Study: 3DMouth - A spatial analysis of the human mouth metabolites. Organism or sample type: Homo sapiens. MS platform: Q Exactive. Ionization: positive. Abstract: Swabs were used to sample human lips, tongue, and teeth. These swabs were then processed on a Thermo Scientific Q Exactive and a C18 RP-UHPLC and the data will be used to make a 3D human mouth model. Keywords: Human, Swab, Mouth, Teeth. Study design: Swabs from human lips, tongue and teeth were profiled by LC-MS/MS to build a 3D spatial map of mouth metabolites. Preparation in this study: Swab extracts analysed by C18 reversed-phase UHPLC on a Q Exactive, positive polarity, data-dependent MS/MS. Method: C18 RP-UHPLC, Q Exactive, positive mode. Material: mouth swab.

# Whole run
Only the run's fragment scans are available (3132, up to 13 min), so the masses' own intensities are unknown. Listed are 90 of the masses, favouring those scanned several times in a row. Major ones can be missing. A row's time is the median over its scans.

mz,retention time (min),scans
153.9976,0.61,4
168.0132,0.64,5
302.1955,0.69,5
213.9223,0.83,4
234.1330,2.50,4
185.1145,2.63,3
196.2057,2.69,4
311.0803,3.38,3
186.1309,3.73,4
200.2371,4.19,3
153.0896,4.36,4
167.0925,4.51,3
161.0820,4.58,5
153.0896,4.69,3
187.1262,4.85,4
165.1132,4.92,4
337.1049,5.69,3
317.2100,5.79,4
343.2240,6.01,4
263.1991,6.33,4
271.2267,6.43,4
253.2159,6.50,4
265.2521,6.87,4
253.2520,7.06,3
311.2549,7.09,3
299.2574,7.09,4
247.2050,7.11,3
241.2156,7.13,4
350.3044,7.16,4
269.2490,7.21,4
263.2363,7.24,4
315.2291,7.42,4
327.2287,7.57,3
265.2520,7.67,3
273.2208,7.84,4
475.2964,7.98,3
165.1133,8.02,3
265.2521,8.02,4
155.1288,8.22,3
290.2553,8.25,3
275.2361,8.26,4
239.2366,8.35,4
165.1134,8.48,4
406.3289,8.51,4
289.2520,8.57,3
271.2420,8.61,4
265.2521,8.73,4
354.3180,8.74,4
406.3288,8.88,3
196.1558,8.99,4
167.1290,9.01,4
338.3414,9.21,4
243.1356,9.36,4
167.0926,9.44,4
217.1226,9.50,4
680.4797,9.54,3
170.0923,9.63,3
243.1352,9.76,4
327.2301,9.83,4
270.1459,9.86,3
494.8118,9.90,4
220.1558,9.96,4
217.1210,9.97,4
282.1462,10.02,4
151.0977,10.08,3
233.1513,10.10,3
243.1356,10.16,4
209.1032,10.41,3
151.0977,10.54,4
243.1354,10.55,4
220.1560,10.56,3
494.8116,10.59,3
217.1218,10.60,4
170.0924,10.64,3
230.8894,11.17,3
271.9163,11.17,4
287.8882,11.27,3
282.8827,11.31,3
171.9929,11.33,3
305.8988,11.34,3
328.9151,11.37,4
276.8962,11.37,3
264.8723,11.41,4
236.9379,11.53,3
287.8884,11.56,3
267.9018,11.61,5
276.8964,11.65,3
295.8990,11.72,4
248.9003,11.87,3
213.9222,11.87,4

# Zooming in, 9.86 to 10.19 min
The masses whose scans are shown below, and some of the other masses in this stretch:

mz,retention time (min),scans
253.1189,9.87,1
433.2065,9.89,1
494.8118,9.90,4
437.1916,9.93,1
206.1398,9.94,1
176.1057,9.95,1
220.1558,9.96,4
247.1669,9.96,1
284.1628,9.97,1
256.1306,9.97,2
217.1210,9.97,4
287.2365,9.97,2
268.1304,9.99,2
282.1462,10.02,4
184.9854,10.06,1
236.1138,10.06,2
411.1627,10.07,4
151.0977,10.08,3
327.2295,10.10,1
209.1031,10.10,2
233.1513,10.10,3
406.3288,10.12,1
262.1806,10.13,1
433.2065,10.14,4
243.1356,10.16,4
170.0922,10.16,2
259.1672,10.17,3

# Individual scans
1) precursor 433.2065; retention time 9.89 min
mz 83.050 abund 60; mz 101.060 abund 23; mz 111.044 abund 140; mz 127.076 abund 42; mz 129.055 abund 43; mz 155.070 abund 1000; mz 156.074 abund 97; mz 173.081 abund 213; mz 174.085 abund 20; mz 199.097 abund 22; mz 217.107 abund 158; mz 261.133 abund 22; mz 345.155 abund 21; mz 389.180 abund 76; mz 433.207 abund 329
Tentatively 1,4,7,14,17,20-hexaoxacyclohexacosane-8,13,21,26-tetrone, O=C1CCCCC(=O)OCCOCCOC(=O)CCCCC(=O)OCCOCCO1 (C20H32O10, [M+H]+). (p = 0.67).
Chance of each structure for C20H32O10 [M+H]+:
- 1,4,7,14,17,20-hexaoxacyclohexacosane-8,13,21,26-tetrone, O=C1CCCCC(=O)OCCOCCOC(=O)CCCCC(=O)OCCOCCO1, p=0.67
- other, p=0.33
Assigned peaks:
- m/z 83.050 C5H7O+
- m/z 111.044 C6H7O2+
- m/z 127.076 C7H11O2+
- m/z 129.055 C6H9O3+
- m/z 155.070 C8H11O3+
- m/z 173.081 C8H13O4+
- m/z 433.207 C20H33O10+ (precursor)

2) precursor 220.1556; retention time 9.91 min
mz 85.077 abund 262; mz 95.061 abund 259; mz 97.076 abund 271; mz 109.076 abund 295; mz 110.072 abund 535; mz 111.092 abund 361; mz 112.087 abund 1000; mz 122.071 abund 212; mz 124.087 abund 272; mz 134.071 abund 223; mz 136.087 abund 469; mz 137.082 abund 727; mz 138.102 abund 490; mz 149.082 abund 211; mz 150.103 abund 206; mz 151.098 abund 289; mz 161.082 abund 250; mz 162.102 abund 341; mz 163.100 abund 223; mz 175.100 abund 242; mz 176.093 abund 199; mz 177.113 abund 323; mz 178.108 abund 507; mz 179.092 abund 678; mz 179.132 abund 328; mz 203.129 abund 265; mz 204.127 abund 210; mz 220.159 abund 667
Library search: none. No formula scored well. Neutral losses: C2H7N to 175.100, C3H9N to 161.082. Small ions: 150.103 C8H12N3+, 136.087 C7H10N3+, 134.071 C7H8N3+, 124.087 C6H10N3+, 122.071 C6H8N3+, 112.087 C5H10N3+, 111.092 C6H11N2+, 110.072 C5H8N3+, 109.076 C6H9N2+, 97.076 C5H9N2+, 95.061 C5H7N2+, 85.077 C4H9N2+.

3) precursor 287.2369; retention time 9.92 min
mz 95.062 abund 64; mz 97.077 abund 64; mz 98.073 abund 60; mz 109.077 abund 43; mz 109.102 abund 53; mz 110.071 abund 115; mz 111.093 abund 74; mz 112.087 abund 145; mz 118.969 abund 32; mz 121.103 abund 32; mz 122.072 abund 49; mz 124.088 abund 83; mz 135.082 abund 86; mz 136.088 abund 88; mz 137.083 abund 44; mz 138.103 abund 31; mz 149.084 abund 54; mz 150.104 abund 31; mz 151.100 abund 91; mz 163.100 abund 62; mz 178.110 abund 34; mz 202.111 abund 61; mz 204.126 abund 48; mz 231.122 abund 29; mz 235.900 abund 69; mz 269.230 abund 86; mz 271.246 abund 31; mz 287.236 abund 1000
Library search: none. No formula scored well. Small ions: 135.082 C9H11O+, 121.103 C9H13+, 109.102 C8H13+.

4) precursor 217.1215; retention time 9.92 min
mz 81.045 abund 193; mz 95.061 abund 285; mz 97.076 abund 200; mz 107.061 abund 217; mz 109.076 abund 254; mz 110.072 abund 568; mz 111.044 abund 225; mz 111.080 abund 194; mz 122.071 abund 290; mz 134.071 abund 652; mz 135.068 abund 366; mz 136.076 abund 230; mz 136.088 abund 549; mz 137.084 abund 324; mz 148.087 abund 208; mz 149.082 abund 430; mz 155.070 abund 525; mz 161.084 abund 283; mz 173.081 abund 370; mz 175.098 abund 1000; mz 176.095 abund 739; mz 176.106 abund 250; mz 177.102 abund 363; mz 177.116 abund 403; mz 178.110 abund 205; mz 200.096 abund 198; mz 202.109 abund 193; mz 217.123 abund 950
Tentative composition C14H17O2+. This spectrum alone may not be enough to confirm it. Much of the strong signal is not assigned to this ion.

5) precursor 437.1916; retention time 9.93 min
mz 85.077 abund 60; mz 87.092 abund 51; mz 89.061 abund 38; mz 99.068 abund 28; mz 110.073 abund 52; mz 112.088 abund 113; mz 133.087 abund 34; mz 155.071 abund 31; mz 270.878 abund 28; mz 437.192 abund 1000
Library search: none. No formula scored well. Small ions: 155.071 C8H11O3+, 133.087 C6H13O3+, 89.061 C4H9O2+, 87.092 C4H11N2+.

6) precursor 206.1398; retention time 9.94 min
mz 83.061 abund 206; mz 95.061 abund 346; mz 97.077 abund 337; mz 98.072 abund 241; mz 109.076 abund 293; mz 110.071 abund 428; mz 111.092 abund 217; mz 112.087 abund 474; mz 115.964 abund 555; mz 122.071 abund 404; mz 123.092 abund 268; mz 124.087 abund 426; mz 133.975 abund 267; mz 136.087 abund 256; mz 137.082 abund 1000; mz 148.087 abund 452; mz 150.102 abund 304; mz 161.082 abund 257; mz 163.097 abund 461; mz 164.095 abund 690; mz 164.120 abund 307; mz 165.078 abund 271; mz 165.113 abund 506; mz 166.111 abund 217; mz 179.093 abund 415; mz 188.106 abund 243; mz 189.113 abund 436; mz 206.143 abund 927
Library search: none. No formula scored well. Neutral losses: C2H7N to 161.082. Small ions: 136.087 C7H10N3+, 124.087 C6H10N3+, 123.092 C7H11N2+, 122.071 C6H8N3+, 112.087 C5H10N3+, 111.092 C6H11N2+, 110.071 C5H8N3+, 109.076 C6H9N2+, 98.072 C4H8N3+, 97.077 C5H9N2+, 95.061 C5H7N2+, 83.061 C4H7N2+.

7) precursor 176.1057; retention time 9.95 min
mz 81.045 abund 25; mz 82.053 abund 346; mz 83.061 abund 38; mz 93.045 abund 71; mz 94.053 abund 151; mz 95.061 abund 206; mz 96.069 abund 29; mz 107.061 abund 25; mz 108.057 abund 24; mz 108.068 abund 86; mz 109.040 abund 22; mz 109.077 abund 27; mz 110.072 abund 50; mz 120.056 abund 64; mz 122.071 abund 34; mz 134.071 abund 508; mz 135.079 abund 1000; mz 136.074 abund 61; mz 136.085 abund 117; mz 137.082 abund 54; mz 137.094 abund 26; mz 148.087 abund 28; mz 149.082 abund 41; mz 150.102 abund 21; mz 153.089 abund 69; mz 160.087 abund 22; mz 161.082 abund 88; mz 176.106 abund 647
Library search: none. No formula scored well. Small ions: 134.071 C7H8N3+, 120.056 C6H6N3+.

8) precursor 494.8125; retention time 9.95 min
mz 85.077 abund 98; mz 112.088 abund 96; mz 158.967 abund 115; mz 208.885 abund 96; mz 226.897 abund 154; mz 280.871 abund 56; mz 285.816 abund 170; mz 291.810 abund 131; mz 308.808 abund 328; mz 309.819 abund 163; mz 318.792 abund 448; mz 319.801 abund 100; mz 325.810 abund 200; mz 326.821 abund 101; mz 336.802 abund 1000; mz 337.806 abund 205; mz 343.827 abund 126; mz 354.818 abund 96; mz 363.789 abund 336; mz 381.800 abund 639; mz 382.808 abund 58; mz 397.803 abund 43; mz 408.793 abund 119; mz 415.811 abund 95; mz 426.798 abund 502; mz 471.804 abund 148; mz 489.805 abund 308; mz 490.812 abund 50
Reads as inorganic or metal-containing ion. (p = 0.80)

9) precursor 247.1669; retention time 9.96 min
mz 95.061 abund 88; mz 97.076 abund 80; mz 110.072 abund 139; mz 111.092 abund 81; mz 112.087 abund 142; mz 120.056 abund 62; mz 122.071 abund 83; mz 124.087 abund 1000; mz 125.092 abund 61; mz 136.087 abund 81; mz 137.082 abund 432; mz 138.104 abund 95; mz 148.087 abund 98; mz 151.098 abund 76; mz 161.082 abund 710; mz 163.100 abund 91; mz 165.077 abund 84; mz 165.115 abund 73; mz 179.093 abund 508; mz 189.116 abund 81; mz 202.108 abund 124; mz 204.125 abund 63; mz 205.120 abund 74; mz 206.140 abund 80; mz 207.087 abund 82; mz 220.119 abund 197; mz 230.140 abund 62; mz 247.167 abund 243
Tentative composition C12H19N6+. This spectrum alone may not be enough to confirm it. (p = 0.70).
Assigned peaks:
- m/z 95.061 C5H7N2+
- m/z 97.076 C5H9N2+
- m/z 110.072 C5H8N3+
- m/z 111.092 C6H11N2+
- m/z 112.087 C5H10N3+
- m/z 120.056 C6H6N3+
- m/z 122.071 C6H8N3+
- m/z 124.087 C6H10N3+
- m/z 136.087 C7H10N3+
- m/z 137.082 C6H9N4+
- m/z 138.104 C7H12N3+
- m/z 148.087 C8H10N3+ (C4H9N3 lost)
- m/z 151.098 C7H11N4+ (C5H8N2 lost)
- m/z 161.082 C8H9N4+ (C4H10N2 lost)
- m/z 204.125 C10H14N5+ (C2H5N lost)
- m/z 205.120 C9H13N6+ (C3H6 lost)
- m/z 206.140 C10H16N5+ (C2H3N lost)
- m/z 230.140 C12H16N5+ (NH3 lost)
- m/z 247.167 C12H19N6+ (precursor)

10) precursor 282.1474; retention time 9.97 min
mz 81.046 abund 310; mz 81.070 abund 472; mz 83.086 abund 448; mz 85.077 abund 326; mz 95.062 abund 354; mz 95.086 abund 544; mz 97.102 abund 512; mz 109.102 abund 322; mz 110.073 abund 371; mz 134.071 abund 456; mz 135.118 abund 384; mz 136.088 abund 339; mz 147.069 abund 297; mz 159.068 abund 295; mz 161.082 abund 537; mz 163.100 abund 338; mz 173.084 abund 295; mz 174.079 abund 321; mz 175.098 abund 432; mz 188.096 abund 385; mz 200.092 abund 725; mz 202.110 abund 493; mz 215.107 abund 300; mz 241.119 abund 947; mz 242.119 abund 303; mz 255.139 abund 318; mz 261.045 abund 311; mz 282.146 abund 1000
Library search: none. No formula scored well. Neutral losses: HCN to 255.139. Small ions: 134.071 C7H8N3+, 109.102 C8H13+, 97.102 C7H13+, 95.086 C7H11+, 83.086 C6H11+, 81.070 C6H9+.

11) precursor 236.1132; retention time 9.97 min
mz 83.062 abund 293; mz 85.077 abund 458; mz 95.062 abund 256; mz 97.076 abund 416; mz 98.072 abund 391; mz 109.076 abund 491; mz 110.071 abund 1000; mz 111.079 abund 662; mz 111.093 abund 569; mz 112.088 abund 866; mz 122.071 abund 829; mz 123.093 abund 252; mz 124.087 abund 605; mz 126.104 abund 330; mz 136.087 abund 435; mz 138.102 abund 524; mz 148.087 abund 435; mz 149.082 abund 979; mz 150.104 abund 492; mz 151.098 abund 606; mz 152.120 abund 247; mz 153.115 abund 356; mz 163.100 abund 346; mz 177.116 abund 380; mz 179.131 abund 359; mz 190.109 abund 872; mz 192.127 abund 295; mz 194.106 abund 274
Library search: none. Ranked ion formulas (unconfirmed): C10H14N5O2+, score 0.30. Neutral losses: CH2O2 to 190.109. Small ions: 148.087 C8H10N3+, 138.102 C7H12N3+, 136.087 C7H10N3+, 124.087 C6H10N3+, 122.071 C6H8N3+, 112.088 C5H10N3+, 111.093 C6H11N2+, 110.071 C5H8N3+, 109.076 C6H9N2+, 98.072 C4H8N3+, 97.076 C5H9N2+, 85.077 C4H9N2+.

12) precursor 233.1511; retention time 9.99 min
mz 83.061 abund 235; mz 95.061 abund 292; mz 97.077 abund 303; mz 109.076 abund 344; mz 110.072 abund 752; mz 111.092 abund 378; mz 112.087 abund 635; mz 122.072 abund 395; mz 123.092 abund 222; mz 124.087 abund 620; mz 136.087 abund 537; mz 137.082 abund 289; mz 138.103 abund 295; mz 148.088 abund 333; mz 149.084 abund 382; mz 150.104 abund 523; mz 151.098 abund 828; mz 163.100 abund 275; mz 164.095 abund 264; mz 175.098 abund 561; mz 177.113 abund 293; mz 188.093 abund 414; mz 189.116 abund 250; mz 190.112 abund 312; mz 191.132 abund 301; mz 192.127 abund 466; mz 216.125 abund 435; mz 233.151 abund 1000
Tentative composition C11H17N6+. This ion alone may not settle the call. (p = 0.85).
Assigned peaks:
- m/z 83.061 C4H7N2+
- m/z 95.061 C5H7N2+
- m/z 97.077 C5H9N2+
- m/z 109.076 C6H9N2+
- m/z 110.072 C5H8N3+
- m/z 111.092 C6H11N2+
- m/z 112.087 C5H10N3+
- m/z 122.072 C6H8N3+
- m/z 123.092 C7H11N2+
- m/z 124.087 C6H10N3+
- m/z 136.087 C7H10N3+ (C4H7N3 lost)
- m/z 137.082 C6H9N4+ (C5H8N2 lost)
- m/z 138.103 C7H12N3+ (C4H5N3 lost)
- m/z 148.088 C8H10N3+ (C3H7N3 lost)
- m/z 151.098 C7H11N4+ (C4H6N2 lost)
- m/z 175.098 C9H11N4+ (C2H6N2 lost)
- m/z 188.093 C9H10N5+ (C2H7N lost)
- m/z 216.125 C11H14N5+ (NH3 lost)
- m/z 233.151 C11H17N6+ (precursor)

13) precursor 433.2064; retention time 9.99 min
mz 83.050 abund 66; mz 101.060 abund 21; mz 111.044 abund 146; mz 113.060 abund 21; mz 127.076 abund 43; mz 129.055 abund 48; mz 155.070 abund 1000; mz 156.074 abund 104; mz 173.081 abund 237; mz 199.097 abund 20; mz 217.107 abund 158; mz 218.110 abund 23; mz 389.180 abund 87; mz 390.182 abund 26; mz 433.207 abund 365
Tentatively 1,4,7,14,17,20-hexaoxacyclohexacosane-8,13,21,26-tetrone, O=C1CCCCC(=O)OCCOCCOC(=O)CCCCC(=O)OCCOCCO1 (C20H32O10, [M+H]+). (p = 0.67). Likely class: Carboxylic acids and derivatives.
Chance of each structure for C20H32O10 [M+H]+:
- 1,4,7,14,17,20-hexaoxacyclohexacosane-8,13,21,26-tetrone, O=C1CCCCC(=O)OCCOCCOC(=O)CCCCC(=O)OCCOCCO1, p=0.67
- other, p=0.33
Assigned peaks:
- m/z 83.050 C5H7O+
- m/z 111.044 C6H7O2+
- m/z 127.076 C7H11O2+
- m/z 129.055 C6H9O3+
- m/z 155.070 C8H11O3+
- m/z 173.081 C8H13O4+
- m/z 389.180 C18H29O9+ (C2H4O lost)
- m/z 433.207 C20H33O10+ (precursor)

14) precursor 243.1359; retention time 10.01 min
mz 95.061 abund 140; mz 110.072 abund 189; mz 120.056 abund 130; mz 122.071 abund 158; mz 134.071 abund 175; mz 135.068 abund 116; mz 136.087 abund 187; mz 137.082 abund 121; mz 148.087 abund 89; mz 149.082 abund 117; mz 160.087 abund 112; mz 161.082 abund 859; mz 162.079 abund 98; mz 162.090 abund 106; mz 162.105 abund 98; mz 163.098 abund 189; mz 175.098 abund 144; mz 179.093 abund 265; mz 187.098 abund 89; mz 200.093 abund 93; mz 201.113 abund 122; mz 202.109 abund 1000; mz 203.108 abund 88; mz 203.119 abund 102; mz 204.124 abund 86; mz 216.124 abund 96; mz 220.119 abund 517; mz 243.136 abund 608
Ion formula C12H15N6+; adduct and structure open. This ion alone may not settle the call. (p = 0.95).
Assigned peaks:
- m/z 95.061 C5H7N2+
- m/z 110.072 C5H8N3+
- m/z 120.056 C6H6N3+
- m/z 122.071 C6H8N3+
- m/z 134.071 C7H8N3+
- m/z 135.068 C6H7N4+
- m/z 136.087 C7H10N3+
- m/z 137.082 C6H9N4+
- m/z 148.087 C8H10N3+ (C4H5N3 lost)
- m/z 149.082 C7H9N4+ (C5H6N2 lost)
- m/z 161.082 C8H9N4+ (C4H6N2 lost)
- m/z 162.090 C8H10N4+•
- m/z 175.098 C9H11N4+ (C3H4N2 lost)
- m/z 187.098 C10H11N4+ (C2H4N2 lost)
- m/z 200.093 C10H10N5+ (C2H5N lost)
- m/z 201.113 C11H13N4+ (CH2N2 lost)
- m/z 216.124 C11H14N5+ (HCN lost)
- m/z 243.136 C12H15N6+ (precursor)

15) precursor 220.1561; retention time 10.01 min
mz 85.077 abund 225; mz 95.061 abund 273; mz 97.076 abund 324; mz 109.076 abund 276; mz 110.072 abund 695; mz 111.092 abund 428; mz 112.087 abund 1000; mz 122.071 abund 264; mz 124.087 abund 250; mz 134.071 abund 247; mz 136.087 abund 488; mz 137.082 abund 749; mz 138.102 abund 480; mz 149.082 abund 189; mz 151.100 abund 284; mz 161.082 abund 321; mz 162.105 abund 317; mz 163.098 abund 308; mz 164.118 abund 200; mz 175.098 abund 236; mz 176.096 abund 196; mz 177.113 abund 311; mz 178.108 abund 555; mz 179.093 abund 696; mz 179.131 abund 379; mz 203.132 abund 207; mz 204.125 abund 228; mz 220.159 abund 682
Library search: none. No formula scored well. Neutral losses: NH3 to 203.132. Small ions: 138.102 C7H12N3+, 136.087 C7H10N3+, 134.071 C7H8N3+, 124.087 C6H10N3+, 122.071 C6H8N3+, 112.087 C5H10N3+, 111.092 C6H11N2+, 110.072 C5H8N3+, 109.076 C6H9N2+, 97.076 C5H9N2+, 95.061 C5H7N2+, 85.077 C4H9N2+.

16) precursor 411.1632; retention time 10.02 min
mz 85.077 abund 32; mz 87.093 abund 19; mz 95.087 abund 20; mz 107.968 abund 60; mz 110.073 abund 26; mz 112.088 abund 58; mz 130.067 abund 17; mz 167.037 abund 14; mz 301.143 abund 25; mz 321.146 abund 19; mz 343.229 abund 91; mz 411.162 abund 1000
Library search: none. No formula scored well. Small ions: 95.087 C7H11+, 87.093 C4H11N2+, 85.077 C4H9N2+.

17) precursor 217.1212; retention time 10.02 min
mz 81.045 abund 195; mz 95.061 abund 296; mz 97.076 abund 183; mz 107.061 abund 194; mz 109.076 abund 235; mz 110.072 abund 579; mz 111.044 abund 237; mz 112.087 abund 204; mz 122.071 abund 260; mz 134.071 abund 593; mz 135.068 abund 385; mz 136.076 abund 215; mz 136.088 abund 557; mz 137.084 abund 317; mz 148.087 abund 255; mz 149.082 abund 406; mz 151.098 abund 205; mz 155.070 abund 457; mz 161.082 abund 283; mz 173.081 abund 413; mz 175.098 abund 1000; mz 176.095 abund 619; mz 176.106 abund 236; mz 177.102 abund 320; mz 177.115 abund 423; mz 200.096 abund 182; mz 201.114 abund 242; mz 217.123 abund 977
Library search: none. No formula scored well. Neutral losses: NH3 to 200.096. Small ions: 134.071 C7H8N3+, 122.071 C6H8N3+, 112.087 C5H10N3+, 110.072 C5H8N3+, 109.076 C6H9N2+, 97.076 C5H9N2+, 95.061 C5H7N2+, 81.045 C4H5N2+.

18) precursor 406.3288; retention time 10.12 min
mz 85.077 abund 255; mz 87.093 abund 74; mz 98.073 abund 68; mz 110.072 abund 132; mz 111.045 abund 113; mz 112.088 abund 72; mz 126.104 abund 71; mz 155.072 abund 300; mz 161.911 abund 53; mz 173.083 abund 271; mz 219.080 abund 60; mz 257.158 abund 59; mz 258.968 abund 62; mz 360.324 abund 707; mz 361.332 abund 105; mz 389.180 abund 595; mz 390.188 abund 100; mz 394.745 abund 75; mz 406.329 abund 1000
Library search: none. No formula scored well. Neutral losses: CH2O2 to 360.324. Small ions: 155.072 C8H11O3+, 111.045 C6H7O2+.

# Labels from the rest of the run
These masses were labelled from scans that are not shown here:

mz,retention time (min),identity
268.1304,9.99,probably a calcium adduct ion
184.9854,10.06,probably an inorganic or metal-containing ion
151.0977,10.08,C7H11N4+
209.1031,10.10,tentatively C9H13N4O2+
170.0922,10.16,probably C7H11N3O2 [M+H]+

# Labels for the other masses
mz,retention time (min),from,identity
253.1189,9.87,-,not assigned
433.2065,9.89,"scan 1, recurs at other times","tentatively 1,4,7,14,17,20-hexaoxacyclohexacosane-8,13,21,26-tetrone, C20H32O10 [M+H]+, usually a lab contaminant (perhaps background, or a peak's tail)"
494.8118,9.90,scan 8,probably an inorganic or metal-containing ion
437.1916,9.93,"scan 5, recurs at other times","not assigned (perhaps background, or a peak's tail)"
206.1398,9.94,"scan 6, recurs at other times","not assigned (perhaps background, or a peak's tail)"
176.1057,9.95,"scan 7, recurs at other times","not assigned (perhaps background, or a peak's tail)"
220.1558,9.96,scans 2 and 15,not assigned
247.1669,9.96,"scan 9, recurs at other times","tentatively C12H19N6+ (perhaps background, or a peak's tail)"
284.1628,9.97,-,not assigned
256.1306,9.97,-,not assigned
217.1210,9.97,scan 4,tentatively C14H17O2+ (the spectrum may be mixed)
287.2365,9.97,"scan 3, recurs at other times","not assigned (perhaps background, or a peak's tail)"
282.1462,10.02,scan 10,not assigned
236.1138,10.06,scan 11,not assigned
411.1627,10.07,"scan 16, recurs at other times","not assigned (perhaps background, or a peak's tail)"
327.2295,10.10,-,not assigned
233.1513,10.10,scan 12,tentatively C11H17N6+
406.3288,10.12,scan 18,not assigned
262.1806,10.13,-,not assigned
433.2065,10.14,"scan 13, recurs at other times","tentatively 1,4,7,14,17,20-hexaoxacyclohexacosane-8,13,21,26-tetrone, C20H32O10 [M+H]+, usually a lab contaminant (perhaps background, or a peak's tail)"
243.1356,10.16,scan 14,probably C12H15N6+
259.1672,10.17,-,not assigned